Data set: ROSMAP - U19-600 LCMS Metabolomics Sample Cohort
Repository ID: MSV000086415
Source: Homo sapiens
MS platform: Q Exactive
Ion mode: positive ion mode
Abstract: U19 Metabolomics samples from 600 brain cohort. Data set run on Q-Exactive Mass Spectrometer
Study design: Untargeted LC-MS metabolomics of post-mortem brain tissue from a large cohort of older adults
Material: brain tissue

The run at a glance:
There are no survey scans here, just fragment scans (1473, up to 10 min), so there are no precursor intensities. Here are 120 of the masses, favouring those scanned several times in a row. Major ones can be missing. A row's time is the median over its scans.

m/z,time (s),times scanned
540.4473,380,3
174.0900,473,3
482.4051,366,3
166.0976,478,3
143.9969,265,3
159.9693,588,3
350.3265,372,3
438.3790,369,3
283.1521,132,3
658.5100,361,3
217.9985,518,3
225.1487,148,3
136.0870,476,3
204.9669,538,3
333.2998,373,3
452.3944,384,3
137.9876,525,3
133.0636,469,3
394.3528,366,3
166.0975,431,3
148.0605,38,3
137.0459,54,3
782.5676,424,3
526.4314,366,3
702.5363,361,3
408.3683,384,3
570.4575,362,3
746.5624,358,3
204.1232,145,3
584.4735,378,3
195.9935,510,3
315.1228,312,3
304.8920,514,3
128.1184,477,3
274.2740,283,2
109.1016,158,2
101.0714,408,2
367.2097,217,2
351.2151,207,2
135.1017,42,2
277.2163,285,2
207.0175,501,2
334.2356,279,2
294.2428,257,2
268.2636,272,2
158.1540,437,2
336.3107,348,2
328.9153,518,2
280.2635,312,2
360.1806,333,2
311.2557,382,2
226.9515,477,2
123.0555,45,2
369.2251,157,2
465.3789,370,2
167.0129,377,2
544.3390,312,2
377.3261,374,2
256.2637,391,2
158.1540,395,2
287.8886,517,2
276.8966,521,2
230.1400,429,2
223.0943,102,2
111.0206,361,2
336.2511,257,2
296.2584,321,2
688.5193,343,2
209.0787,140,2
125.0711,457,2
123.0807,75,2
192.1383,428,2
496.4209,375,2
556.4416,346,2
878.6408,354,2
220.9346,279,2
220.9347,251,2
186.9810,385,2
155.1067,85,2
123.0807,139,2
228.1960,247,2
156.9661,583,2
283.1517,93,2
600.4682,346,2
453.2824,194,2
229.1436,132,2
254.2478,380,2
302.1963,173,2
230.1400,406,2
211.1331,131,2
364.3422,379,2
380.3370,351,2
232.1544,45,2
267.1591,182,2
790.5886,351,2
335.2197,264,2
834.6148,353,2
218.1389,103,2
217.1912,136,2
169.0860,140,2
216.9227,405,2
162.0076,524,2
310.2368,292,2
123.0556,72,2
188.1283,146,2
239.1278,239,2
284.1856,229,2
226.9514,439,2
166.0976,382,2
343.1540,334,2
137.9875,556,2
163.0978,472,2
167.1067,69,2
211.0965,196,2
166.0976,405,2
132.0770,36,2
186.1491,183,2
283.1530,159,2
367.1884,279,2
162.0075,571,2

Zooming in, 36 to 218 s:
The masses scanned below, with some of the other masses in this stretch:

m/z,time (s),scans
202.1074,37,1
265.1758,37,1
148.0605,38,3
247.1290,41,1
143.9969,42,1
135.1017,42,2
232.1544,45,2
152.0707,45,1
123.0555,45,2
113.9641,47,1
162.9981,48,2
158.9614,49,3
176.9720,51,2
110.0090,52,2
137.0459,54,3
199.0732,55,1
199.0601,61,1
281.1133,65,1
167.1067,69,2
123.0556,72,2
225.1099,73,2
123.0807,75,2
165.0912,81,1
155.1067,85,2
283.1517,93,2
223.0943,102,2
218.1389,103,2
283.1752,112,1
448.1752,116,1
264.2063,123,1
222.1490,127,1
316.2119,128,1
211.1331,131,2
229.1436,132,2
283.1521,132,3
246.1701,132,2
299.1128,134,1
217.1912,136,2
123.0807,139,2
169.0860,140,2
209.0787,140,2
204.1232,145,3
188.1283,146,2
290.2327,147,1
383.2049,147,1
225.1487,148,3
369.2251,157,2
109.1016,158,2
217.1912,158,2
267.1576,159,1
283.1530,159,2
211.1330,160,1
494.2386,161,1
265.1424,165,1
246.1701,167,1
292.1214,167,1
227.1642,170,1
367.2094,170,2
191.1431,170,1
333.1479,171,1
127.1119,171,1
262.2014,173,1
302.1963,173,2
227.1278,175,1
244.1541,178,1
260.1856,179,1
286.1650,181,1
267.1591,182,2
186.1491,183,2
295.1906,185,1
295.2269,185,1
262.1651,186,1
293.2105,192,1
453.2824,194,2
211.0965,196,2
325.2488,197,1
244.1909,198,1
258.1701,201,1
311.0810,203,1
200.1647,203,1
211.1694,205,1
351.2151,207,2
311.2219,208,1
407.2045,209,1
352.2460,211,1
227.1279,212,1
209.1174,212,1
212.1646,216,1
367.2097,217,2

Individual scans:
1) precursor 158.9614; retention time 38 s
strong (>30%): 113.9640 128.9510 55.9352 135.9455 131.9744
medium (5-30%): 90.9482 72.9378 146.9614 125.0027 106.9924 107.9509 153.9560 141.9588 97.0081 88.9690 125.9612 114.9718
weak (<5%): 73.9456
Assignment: Reads as salt cluster ion.

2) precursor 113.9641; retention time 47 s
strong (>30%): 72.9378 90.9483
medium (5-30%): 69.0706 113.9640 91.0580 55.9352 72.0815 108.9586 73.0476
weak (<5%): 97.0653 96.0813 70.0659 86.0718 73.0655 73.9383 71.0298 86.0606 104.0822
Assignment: Probably not a sample metabolite as such: iron adduct ion, FeC2H4NO+.

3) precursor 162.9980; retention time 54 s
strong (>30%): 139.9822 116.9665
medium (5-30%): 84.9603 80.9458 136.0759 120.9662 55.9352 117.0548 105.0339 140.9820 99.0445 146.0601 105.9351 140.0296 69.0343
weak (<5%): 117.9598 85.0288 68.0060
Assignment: Reads as inorganic or metal-containing ion.

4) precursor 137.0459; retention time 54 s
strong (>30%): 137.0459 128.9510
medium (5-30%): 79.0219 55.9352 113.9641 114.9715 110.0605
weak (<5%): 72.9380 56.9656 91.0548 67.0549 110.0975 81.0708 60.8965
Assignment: Composition C5H5N4O+; not identified further. This scan alone may not settle the call. Some main peaks are unassigned, so the spectrum may be mixed.

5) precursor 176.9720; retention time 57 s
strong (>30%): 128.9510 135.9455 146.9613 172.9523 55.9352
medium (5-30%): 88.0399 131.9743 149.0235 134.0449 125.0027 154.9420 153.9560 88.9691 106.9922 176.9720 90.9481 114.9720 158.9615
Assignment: Reads as inorganic or metal-containing ion.

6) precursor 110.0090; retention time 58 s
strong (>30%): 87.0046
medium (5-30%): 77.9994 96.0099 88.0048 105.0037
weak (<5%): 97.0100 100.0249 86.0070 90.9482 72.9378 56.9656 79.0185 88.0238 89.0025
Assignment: Probably not a sample metabolite as such: magnesium adduct ion, MgC3H4NO2+.

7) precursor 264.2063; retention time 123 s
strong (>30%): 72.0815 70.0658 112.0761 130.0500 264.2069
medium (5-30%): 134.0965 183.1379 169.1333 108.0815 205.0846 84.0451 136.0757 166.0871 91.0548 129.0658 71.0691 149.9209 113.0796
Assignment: Small ions: 136.0757 C8H10NO+, 134.0965 C9H12N+, 112.0761 C6H10NO+, 108.0815 C7H10N+, 91.0548 C7H7+, 84.0451 C4H6NO+. No confident formula. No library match.

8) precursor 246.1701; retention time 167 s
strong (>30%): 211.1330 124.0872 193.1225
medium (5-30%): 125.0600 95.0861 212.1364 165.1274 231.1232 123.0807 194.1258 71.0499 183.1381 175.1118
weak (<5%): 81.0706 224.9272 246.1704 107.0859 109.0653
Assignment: C12H24NO4+; most likely C12H20O4 as [M+NH4]+. No structure assigned.
Peak formulas, by exact mass: 71.0499 C4H7O+; 81.0706 C6H9+; 95.0861 C7H11+; 107.0859 C8H11+; 109.0653 C7H9O+; 123.0807 C8H11O+; 125.0600 C7H9O2+; 165.1274 C11H17O+; 175.1118 C12H15O+; 183.1381 C11H19O2+ loss of CH5NO2; 193.1225 C12H17O2+ loss of 2 H2O + NH3; 211.1330 C12H19O3+ loss of H2O + NH3; 246.1704 C12H24NO4+ (precursor)

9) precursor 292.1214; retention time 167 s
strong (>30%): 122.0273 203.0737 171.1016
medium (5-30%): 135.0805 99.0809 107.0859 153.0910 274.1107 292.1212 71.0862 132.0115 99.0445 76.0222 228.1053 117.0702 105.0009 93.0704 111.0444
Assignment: C12H22NO5S+; most likely C12H21NO5S as [M+H]+. No structure assigned.
Peak formulas, by exact mass: 71.0862 C5H11+; 76.0222 C2H6NS+; 93.0704 C7H9+; 99.0445 C5H7O2+; 99.0809 C6H11O+; 105.0009 C3H5O2S+; 107.0859 C8H11+; 111.0444 C6H7O2+; 117.0702 C9H9+; 122.0273 C3H8NO2S+; 132.0115 C4H6NO2S+; 135.0805 C9H11O+; 153.0910 C9H13O2+; 171.1016 C9H15O3+; 203.0737 C9H15O3S+ loss of C3H7NO2; 228.1053 C11H18NO2S+ loss of CH2O2 + H2O; 274.1107 C12H20NO4S+ loss of H2O; 292.1212 C12H22NO5S+ (precursor)

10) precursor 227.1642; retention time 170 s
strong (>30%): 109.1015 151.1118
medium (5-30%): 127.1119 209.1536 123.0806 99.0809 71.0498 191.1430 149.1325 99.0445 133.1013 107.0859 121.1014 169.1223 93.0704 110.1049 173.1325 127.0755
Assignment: Composition C13H23O3+; not identified further.
Peak formulas, by exact mass: 71.0498 C4H7O+; 93.0704 C7H9+; 99.0445 C5H7O2+; 99.0809 C6H11O+; 107.0859 C8H11+; 109.1015 C8H13+; 121.1014 C9H13+; 123.0806 C8H11O+; 127.0755 C7H11O2+; 127.1119 C8H15O+; 133.1013 C10H13+; 149.1325 C11H17+ loss of C2H6O3; 151.1118 C10H15O+ loss of C3H8O2; 169.1223 C10H17O2+ loss of C3H6O; 173.1325 C13H17+ loss of 3 H2O; 191.1430 C13H19O+ loss of 2 H2O; 209.1536 C13H21O2+ loss of H2O

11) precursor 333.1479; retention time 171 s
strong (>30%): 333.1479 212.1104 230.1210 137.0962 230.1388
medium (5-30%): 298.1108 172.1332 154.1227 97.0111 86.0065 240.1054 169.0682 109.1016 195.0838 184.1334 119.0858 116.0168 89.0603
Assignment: C14H25N2O5S+; most likely C14H24N2O5S as [M+H]+. No structure assigned.
Peak formulas, by exact mass: 86.0065 C3H4NS+; 89.0603 C4H9O2+; 97.0111 C5H5S+; 109.1016 C8H13+; 116.0168 C4H6NOS+; 119.0858 C9H11+; 137.0962 C9H13O+; 154.1227 C9H16NO+; 169.0682 C9H13OS+; 172.1332 C9H18NO2+; 184.1334 C10H18NO2+; 195.0838 C11H15OS+; 212.1104 C11H18NOS+; 230.1210 C11H20NO2S+; 230.1388 C11H20NO4+; 240.1054 C12H18NO2S+ loss of C2H7NO3; 298.1108 C14H20NO4S+ loss of H2O + NH3; 333.1479 C14H25N2O5S+ (precursor)
Ranked candidates for C14H24N2O5S [M+H]+: O=C(O)CCCCCCCC1NC(C(=O)NCC(=O)O)CS1 (in silico) (0.17); not listed (0.83)

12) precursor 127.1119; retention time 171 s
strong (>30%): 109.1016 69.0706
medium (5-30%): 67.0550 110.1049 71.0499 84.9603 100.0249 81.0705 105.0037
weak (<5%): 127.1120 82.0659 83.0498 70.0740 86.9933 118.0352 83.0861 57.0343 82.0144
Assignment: Composition C8H15O+; not identified further.
Peak formulas, by exact mass: 67.0550 C5H7+ loss of C3H8O; 69.0706 C5H9+ loss of C3H6O; 71.0499 C4H7O+ loss of C4H8; 81.0705 C6H9+ loss of C2H6O; 109.1016 C8H13+ loss of H2O; 127.1120 C8H15O+ (precursor)
Ranked candidates for C8H14O [M+H]+: sulcatone, CC(=O)CCC=C(C)C (0.17); 5-Octen-2-one, CCC=CCCC(C)=O (0.05); 5-Methyl-5-hepten-2-one, CC=C(C)CCC(C)=O (0.05); not listed (0.73)

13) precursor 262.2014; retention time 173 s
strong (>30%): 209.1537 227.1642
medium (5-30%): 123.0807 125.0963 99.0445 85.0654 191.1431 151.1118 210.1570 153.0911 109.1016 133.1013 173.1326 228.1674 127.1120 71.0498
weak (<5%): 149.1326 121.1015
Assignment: C13H28NO4+; most likely C13H24O4 as [M+NH4]+. No structure assigned.
Peak formulas, by exact mass: 71.0498 C4H7O+; 85.0654 C5H9O+; 99.0445 C5H7O2+; 109.1016 C8H13+; 121.1015 C9H13+; 123.0807 C8H11O+; 125.0963 C8H13O+; 127.1120 C8H15O+; 133.1013 C10H13+; 149.1326 C11H17+; 151.1118 C10H15O+; 173.1326 C13H17+; 191.1431 C13H19O+; 209.1537 C13H21O2+ loss of 2 H2O + NH3; 227.1642 C13H23O3+ loss of H2O + NH3

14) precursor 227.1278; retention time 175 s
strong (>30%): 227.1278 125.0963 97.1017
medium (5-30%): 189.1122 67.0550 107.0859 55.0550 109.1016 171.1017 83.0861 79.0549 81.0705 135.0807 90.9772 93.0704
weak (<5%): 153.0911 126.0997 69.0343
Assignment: Composition C12H19O4+; not identified further.
Peak formulas, by exact mass: 55.0550 C4H7+; 67.0550 C5H7+; 69.0343 C4H5O+; 79.0549 C6H7+; 81.0705 C6H9+; 83.0861 C6H11+; 93.0704 C7H9+; 97.1017 C7H13+; 107.0859 C8H11+; 109.1016 C8H13+; 125.0963 C8H13O+; 135.0807 C9H11O+ loss of C3H8O3; 153.0911 C9H13O2+ loss of C3H6O2; 171.1017 C9H15O3+ loss of C3H4O; 189.1122 C9H17O4+ loss of C3H2; 227.1278 C12H19O4+ (precursor)

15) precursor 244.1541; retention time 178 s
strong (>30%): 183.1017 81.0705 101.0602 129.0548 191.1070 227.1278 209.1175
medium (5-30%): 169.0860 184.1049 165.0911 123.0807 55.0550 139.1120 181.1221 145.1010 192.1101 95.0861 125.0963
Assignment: C12H22NO4+; most likely C12H18O4 as [M+NH4]+. No structure assigned.
Peak formulas, by exact mass: 55.0550 C4H7+; 81.0705 C6H9+; 95.0861 C7H11+; 101.0602 C5H9O2+; 123.0807 C8H11O+; 125.0963 C8H13O+; 129.0548 C6H9O3+; 139.1120 C9H15O+; 145.1010 C11H13+; 165.0911 C10H13O2+; 169.0860 C9H13O3+ loss of C3H9NO; 181.1221 C11H17O2+ loss of CH5NO2; 183.1017 C10H15O3+ loss of C2H7NO; 191.1070 C12H15O2+ loss of 2 H2O + NH3; 209.1175 C12H17O3+ loss of H2O + NH3; 227.1278 C12H19O4+ loss of NH3

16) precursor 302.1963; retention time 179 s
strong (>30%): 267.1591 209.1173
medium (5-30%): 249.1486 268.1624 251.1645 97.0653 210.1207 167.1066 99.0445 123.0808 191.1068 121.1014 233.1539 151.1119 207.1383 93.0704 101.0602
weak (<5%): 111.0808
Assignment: C15H28NO5+; most likely C15H24O5 as [M+NH4]+. No structure assigned.
Peak formulas, by exact mass: 93.0704 C7H9+; 97.0653 C6H9O+; 99.0445 C5H7O2+; 101.0602 C5H9O2+; 111.0808 C7H11O+; 121.1014 C9H13+; 123.0808 C8H11O+; 151.1119 C10H15O+; 167.1066 C10H15O2+; 191.1068 C12H15O2+; 207.1383 C13H19O2+; 209.1173 C12H17O3+; 249.1486 C15H21O3+ loss of 2 H2O + NH3; 267.1591 C15H23O4+ loss of H2O + NH3

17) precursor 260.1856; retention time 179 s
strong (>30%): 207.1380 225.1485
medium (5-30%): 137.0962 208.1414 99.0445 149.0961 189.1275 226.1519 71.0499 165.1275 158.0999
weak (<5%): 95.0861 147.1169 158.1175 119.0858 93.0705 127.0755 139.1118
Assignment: C13H26NO4+; most likely C13H22O4 as [M+NH4]+. No structure assigned.
Peak formulas, by exact mass: 71.0499 C4H7O+; 95.0861 C7H11+; 99.0445 C5H7O2+; 137.0962 C9H13O+; 147.1169 C11H15+; 149.0961 C10H13O+; 158.1175 C8H16NO2+; 165.1275 C11H17O+; 189.1275 C13H17O+; 207.1380 C13H19O2+ loss of 2 H2O + NH3; 225.1485 C13H21O3+ loss of H2O + NH3

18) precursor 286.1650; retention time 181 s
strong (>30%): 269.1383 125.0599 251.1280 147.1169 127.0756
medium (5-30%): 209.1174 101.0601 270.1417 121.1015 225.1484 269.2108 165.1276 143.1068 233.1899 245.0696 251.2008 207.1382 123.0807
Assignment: C14H24NO5+; most likely C14H20O5 as [M+NH4]+. No structure assigned.
Peak formulas, by exact mass: 101.0601 C5H9O2+; 121.1015 C9H13+; 123.0807 C8H11O+; 125.0599 C7H9O2+; 127.0756 C7H11O2+; 143.1068 C8H15O2+; 147.1169 C11H15+; 165.1276 C11H17O+; 207.1382 C13H19O2+ loss of CH5NO3; 209.1174 C12H17O3+ loss of C2H7NO2; 225.1484 C13H21O3+ loss of CH3NO2; 251.1280 C14H19O4+ loss of H2O + NH3; 269.1383 C14H21O5+ loss of NH3

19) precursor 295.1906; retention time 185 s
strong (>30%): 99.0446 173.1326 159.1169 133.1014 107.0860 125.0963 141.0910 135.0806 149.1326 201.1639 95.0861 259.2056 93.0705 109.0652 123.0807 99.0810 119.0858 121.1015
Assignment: Composition C17H27O4+; not identified further.
Peak formulas, by exact mass: 93.0705 C7H9+; 95.0861 C7H11+; 99.0446 C5H7O2+; 99.0810 C6H11O+; 107.0860 C8H11+; 109.0652 C7H9O+; 119.0858 C9H11+; 121.1015 C9H13+; 123.0807 C8H11O+; 125.0963 C8H13O+; 133.1014 C10H13+; 135.0806 C9H11O+; 141.0910 C8H13O2+; 149.1326 C11H17+; 159.1169 C12H15+; 173.1326 C13H17+; 201.1639 C15H21+ loss of C2H6O4

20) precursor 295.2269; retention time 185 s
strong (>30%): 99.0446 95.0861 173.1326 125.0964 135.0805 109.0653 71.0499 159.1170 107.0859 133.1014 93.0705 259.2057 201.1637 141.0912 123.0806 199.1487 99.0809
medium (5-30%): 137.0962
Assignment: Composition C18H31O3+; not identified further.
Peak formulas, by exact mass: 71.0499 C4H7O+; 93.0705 C7H9+; 95.0861 C7H11+; 99.0446 C5H7O2+; 99.0809 C6H11O+; 107.0859 C8H11+; 109.0653 C7H9O+; 123.0806 C8H11O+; 125.0964 C8H13O+; 133.1014 C10H13+; 135.0805 C9H11O+; 137.0962 C9H13O+; 141.0912 C8H13O2+; 159.1170 C12H15+; 199.1487 C15H19+; 201.1637 C15H21+; 259.2057 C18H27O+ loss of 2 H2O

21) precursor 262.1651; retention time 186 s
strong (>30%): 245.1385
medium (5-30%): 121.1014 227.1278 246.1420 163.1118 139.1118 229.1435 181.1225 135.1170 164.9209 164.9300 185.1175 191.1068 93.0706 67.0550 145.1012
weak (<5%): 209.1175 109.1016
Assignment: Composition C12H24NO5+; not identified further.
Peak formulas, by exact mass: 67.0550 C5H7+; 93.0706 C7H9+; 109.1016 C8H13+; 121.1014 C9H13+; 135.1170 C10H15+; 139.1118 C9H15O+; 145.1012 C11H13+; 163.1118 C11H15O+; 181.1225 C11H17O2+; 185.1175 C10H17O3+ loss of C2H7NO2; 191.1068 C12H15O2+; 209.1175 C12H17O3+ loss of 2 H2O + NH3; 227.1278 C12H19O4+ loss of H2O + NH3; 245.1385 C12H21O5+ loss of NH3

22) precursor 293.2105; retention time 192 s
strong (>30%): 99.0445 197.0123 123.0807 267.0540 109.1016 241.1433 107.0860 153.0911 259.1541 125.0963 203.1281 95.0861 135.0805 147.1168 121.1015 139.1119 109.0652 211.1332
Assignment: Composition C18H29O3+; not identified further.
Peak formulas, by exact mass: 95.0861 C7H11+; 99.0445 C5H7O2+; 107.0860 C8H11+; 109.0652 C7H9O+; 109.1016 C8H13+; 121.1015 C9H13+; 123.0807 C8H11O+; 125.0963 C8H13O+; 135.0805 C9H11O+; 139.1119 C9H15O+; 147.1168 C11H15+; 153.0911 C9H13O2+; 211.1332 C12H19O3+ loss of C6H10

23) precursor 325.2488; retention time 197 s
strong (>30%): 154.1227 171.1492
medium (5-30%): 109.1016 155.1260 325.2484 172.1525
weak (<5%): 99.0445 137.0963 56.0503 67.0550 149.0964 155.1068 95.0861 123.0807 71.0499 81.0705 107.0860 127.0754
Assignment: C18H33N2O3+; most likely C18H32N2O3 as [M+H]+. No structure assigned.
Peak formulas, by exact mass: 99.0445 C5H7O2+; 109.1016 C8H13+; 154.1227 C9H16NO+; 171.1492 C9H19N2O+; 325.2484 C18H33N2O3+ (precursor)

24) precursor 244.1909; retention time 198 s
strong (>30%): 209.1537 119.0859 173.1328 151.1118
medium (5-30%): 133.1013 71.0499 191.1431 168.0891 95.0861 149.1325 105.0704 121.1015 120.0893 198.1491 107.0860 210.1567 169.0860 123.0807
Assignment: C13H26NO3+; most likely C13H22O3 as [M+NH4]+. No structure assigned.
Peak formulas, by exact mass: 71.0499 C4H7O+; 95.0861 C7H11+; 105.0704 C8H9+; 107.0860 C8H11+; 119.0859 C9H11+; 121.1015 C9H13+; 123.0807 C8H11O+; 133.1013 C10H13+; 149.1325 C11H17+; 151.1118 C10H15O+; 173.1328 C13H17+; 191.1431 C13H19O+ loss of 2 H2O + NH3; 198.1491 C11H20NO2+ loss of C2H6O; 209.1537 C13H21O2+ loss of H2O + NH3

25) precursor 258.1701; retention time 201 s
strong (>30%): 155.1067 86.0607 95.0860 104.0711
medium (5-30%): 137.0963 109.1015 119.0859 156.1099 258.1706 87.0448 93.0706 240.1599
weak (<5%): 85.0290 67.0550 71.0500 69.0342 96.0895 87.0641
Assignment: C13H24NO4+; most likely C13H23NO4 as [M+H]+. No structure assigned.
Peak formulas, by exact mass: 67.0550 C5H7+; 71.0500 C4H7O+; 85.0290 C4H5O2+; 86.0607 C4H8NO+; 87.0448 C4H7O2+; 93.0706 C7H9+; 95.0860 C7H11+; 104.0711 C4H10NO2+; 109.1015 C8H13+; 119.0859 C9H11+; 137.0963 C9H13O+; 155.1067 C9H15O2+; 240.1599 C13H22NO3+ loss of H2O; 258.1706 C13H24NO4+ (precursor)

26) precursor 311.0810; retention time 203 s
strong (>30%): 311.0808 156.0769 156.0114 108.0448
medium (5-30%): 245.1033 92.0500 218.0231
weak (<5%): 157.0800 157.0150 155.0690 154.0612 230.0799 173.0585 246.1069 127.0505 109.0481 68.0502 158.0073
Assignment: [M+H]+ of Sulfadimethoxine (C12H14N4O4S); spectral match. COc1cc(NS(=O)(=O)c2ccc(N)cc2)nc(OC)n1 Alternative with the same formula: Sulfadoxine (COc1ncnc(NS(=O)(=O)c2ccc(N)cc2)c1OC).
Peak formulas, by exact mass: 92.0500 C6H6N+; 108.0448 C6H6NO+; 127.0505 C5H7N2O2+; 154.0612 C6H8N3O2+; 156.0114 C6H6NO2S+; 156.0769 C6H10N3O2+; 218.0231 C6H8N3O4S+ loss of C6H7N; 245.1033 C12H13N4O2+ loss of H2O2S; 311.0808 C12H15N4O4S+ (precursor)

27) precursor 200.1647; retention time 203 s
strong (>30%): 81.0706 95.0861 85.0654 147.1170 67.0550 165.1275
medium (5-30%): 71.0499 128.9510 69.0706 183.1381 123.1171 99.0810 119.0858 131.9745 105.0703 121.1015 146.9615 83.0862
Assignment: Composition C11H22NO2+; not identified further.
Peak formulas, by exact mass: 67.0550 C5H7+; 69.0706 C5H9+; 71.0499 C4H7O+; 81.0706 C6H9+; 83.0862 C6H11+; 85.0654 C5H9O+; 95.0861 C7H11+; 99.0810 C6H11O+; 105.0703 C8H9+; 119.0858 C9H11+; 121.1015 C9H13+; 123.1171 C9H15+ loss of C2H7NO2; 147.1170 C11H15+ loss of 2 H2O + NH3; 165.1275 C11H17O+ loss of H2O + NH3; 183.1381 C11H19O2+ loss of NH3

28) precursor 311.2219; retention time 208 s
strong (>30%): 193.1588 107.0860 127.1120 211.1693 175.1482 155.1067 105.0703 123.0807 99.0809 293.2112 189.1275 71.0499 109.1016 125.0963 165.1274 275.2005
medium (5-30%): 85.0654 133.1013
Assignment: Composition C18H31O4+; not identified further.
Peak formulas, by exact mass: 71.0499 C4H7O+; 85.0654 C5H9O+; 99.0809 C6H11O+; 105.0703 C8H9+; 107.0860 C8H11+; 109.1016 C8H13+; 123.0807 C8H11O+; 125.0963 C8H13O+; 127.1120 C8H15O+; 133.1013 C10H13+; 155.1067 C9H15O2+; 165.1274 C11H17O+; 175.1482 C13H19+; 193.1588 C13H21O+; 211.1693 C13H23O2+; 275.2005 C18H27O2+ loss of 2 H2O; 293.2112 C18H29O3+ loss of H2O

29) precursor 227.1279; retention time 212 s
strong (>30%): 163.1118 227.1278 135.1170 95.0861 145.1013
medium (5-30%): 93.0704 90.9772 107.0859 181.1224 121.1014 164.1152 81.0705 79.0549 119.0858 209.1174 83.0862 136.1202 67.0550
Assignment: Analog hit: Dodecanedioic acid | O=C(O)CCCCCCCCCCC(=O)O | [M+H]+ | delta -4.0313 | -H4. So [M+H]+ of C12H18O4. The scaffold is a hypothesis.
Peak formulas, by exact mass: 67.0550 C5H7+; 79.0549 C6H7+; 81.0705 C6H9+; 83.0862 C6H11+; 93.0704 C7H9+; 95.0861 C7H11+; 107.0859 C8H11+; 119.0858 C9H11+; 121.1014 C9H13+; 135.1170 C10H15+ loss of C2H4O4; 145.1013 C11H13+; 163.1118 C11H15O+ loss of CH2O2 + H2O; 181.1224 C11H17O2+ loss of CH2O2; 209.1174 C12H17O3+ loss of H2O; 227.1278 C12H19O4+ (precursor)

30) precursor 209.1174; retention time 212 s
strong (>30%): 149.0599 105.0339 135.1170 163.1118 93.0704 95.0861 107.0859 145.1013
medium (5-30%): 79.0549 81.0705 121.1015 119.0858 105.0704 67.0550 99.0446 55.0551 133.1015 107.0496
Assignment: Appears at about the same time as scan 29, and the two masses fit one molecule, C12H18O4, as [M+H]+ there and [M+H-H2O]+ here. That would make the ion C12H17O3+.
Peak formulas, by exact mass: 55.0551 C4H7+; 67.0550 C5H7+; 79.0549 C6H7+; 81.0705 C6H9+; 93.0704 C7H9+; 95.0861 C7H11+; 99.0446 C5H7O2+; 105.0339 C7H5O+; 105.0704 C8H9+; 107.0496 C7H7O+; 107.0859 C8H11+; 119.0858 C9H11+ loss of C3H6O3; 121.1015 C9H13+ loss of C3H4O3; 133.1015 C10H13+ loss of C2H4O3; 135.1170 C10H15+ loss of C2H2O3; 145.1013 C11H13+ loss of CH2O2 + H2O; 149.0599 C9H9O2+ loss of C3H8O; 163.1118 C11H15O+ loss of CH2O2

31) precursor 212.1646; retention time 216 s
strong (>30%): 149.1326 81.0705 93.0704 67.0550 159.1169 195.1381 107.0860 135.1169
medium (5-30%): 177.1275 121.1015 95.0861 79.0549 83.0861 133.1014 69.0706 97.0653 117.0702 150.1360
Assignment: Composition C12H22NO2+; not identified further.
Peak formulas, by exact mass: 67.0550 C5H7+; 69.0706 C5H9+; 79.0549 C6H7+; 81.0705 C6H9+; 83.0861 C6H11+; 93.0704 C7H9+; 95.0861 C7H11+; 97.0653 C6H9O+; 107.0860 C8H11+; 117.0702 C9H9+; 121.1015 C9H13+ loss of C3H9NO2; 133.1014 C10H13+; 135.1169 C10H15+ loss of C2H7NO2; 149.1326 C11H17+ loss of CH5NO2; 159.1169 C12H15+ loss of 2 H2O + NH3; 177.1275 C12H17O+ loss of H2O + NH3; 195.1381 C12H19O2+ loss of NH3

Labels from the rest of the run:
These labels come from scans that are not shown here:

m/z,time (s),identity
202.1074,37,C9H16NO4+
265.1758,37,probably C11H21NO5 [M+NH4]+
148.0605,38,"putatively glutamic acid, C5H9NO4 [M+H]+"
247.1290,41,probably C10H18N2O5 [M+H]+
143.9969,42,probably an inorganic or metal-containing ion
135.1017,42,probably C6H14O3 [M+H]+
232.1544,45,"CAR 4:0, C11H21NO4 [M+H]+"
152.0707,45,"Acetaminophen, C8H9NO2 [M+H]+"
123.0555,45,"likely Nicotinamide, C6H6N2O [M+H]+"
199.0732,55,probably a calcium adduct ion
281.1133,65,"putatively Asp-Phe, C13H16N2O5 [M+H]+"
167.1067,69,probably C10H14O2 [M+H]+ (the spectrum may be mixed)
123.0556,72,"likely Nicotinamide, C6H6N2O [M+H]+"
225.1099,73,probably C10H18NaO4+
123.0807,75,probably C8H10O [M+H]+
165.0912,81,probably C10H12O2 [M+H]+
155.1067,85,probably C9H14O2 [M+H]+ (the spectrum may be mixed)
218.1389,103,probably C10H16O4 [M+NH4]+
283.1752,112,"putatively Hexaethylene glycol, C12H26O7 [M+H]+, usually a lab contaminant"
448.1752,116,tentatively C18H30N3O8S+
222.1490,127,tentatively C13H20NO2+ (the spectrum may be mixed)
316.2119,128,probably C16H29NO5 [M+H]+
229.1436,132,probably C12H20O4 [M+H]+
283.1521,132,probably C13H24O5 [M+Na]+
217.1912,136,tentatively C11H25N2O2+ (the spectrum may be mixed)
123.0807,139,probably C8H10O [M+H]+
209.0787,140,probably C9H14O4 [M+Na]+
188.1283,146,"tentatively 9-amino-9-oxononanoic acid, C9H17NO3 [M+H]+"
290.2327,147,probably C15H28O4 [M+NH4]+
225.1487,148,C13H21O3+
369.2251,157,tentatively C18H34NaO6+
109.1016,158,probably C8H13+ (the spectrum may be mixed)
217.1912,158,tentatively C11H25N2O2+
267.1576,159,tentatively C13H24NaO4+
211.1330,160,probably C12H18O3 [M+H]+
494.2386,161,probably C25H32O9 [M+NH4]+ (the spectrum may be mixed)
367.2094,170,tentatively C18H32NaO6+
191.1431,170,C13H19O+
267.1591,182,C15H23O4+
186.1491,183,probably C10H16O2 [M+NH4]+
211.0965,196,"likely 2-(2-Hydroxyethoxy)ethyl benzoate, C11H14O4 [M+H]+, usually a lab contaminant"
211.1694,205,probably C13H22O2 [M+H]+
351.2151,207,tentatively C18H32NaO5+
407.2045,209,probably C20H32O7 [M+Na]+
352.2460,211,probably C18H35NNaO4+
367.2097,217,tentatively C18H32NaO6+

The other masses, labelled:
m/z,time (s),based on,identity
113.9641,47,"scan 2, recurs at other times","probably an iron adduct ion (perhaps background, or a peak's tail)"
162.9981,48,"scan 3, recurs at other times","probably an inorganic or metal-containing ion (perhaps background, or a peak's tail)"
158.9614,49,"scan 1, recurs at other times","probably a salt cluster ion (perhaps background, or a peak's tail)"
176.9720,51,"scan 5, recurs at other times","probably an inorganic or metal-containing ion (perhaps background, or a peak's tail)"
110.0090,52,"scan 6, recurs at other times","probably a magnesium adduct ion (perhaps background, or a peak's tail)"
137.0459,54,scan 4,probably C5H5N4O+ (the spectrum may be mixed)
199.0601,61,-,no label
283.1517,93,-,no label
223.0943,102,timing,probably [M+Na]+ of the molecule that gives 218.1389 (C10H16O4)
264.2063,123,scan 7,no label
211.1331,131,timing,probably [M+H-H2O]+ of the molecule that gives 229.1436 (C12H20O4)
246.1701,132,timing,probably [M+NH4]+ of the molecule that gives 229.1436 (C12H20O4)
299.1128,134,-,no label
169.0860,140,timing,probably [M+H-H2O]+ of the molecule that gives 209.0787 (C9H14O4)
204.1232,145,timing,probably [M+NH4]+ of the molecule that gives 209.0787 (C9H14O4)
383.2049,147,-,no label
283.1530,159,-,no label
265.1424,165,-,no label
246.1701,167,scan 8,probably C12H20O4 [M+NH4]+
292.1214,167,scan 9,probably C12H21NO5S [M+H]+
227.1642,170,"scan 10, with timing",probably [M+H-H2O]+ of the molecule that gives 262.2014 (C13H24O4)
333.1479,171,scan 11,probably C14H24N2O5S [M+H]+
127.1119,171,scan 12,C8H15O+
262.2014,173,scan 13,probably C13H24O4 [M+NH4]+
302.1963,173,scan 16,probably C15H24O5 [M+NH4]+
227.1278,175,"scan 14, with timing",probably [M+H]+ of the molecule that gives 244.1541 (C12H18O4)
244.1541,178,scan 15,probably C12H18O4 [M+NH4]+
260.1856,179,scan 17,probably C13H22O4 [M+NH4]+
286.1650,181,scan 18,probably C14H20O5 [M+NH4]+
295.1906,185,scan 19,C17H27O4+
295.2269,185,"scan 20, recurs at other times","C18H31O3+ (perhaps background, or a peak's tail)"
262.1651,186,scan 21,C12H24NO5+
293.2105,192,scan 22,C18H29O3+
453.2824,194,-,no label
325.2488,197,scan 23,probably C18H32N2O3 [M+H]+
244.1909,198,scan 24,probably C13H22O3 [M+NH4]+
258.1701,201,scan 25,probably C13H23NO4 [M+H]+
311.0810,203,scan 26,"putatively Sulfadimethoxine or an isomer, C12H14N4O4S [M+H]+, often an added standard"
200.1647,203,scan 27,C11H22NO2+
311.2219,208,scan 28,C18H31O4+
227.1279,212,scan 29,probably C12H18O4 [M+H]+
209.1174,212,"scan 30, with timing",probably [M+H-H2O]+ of the molecule that gives 227.1279 (C12H18O4)
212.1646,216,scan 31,C12H22NO2+

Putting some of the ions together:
- At 103 s, 2 masses probably come from one molecule, C10H16O4: 218.1389 [M+NH4]+ and 223.0943 [M+Na]+.
- At 132 s, 3 masses probably come from one molecule, C12H20O4: 229.1436 [M+H]+, 246.1701 [M+NH4]+ and 211.1331 [M+H-H2O]+.
- At 140 s, 3 masses probably come from one molecule, C9H14O4: 209.0787 [M+Na]+, 204.1232 [M+NH4]+ and 169.0860 [M+H-H2O]+.
- At 173 s, 2 masses probably come from one molecule, C13H24O4: 262.2014 [M+NH4]+ and 227.1642 [M+H-H2O]+.
- At 178 s, 2 masses probably come from one molecule, C12H18O4: 244.1541 [M+NH4]+ and 227.1278 [M+H]+.
- At 212 s, 2 masses probably come from one molecule, C12H18O4: 227.1279 [M+H]+ and 209.1174 [M+H-H2O]+.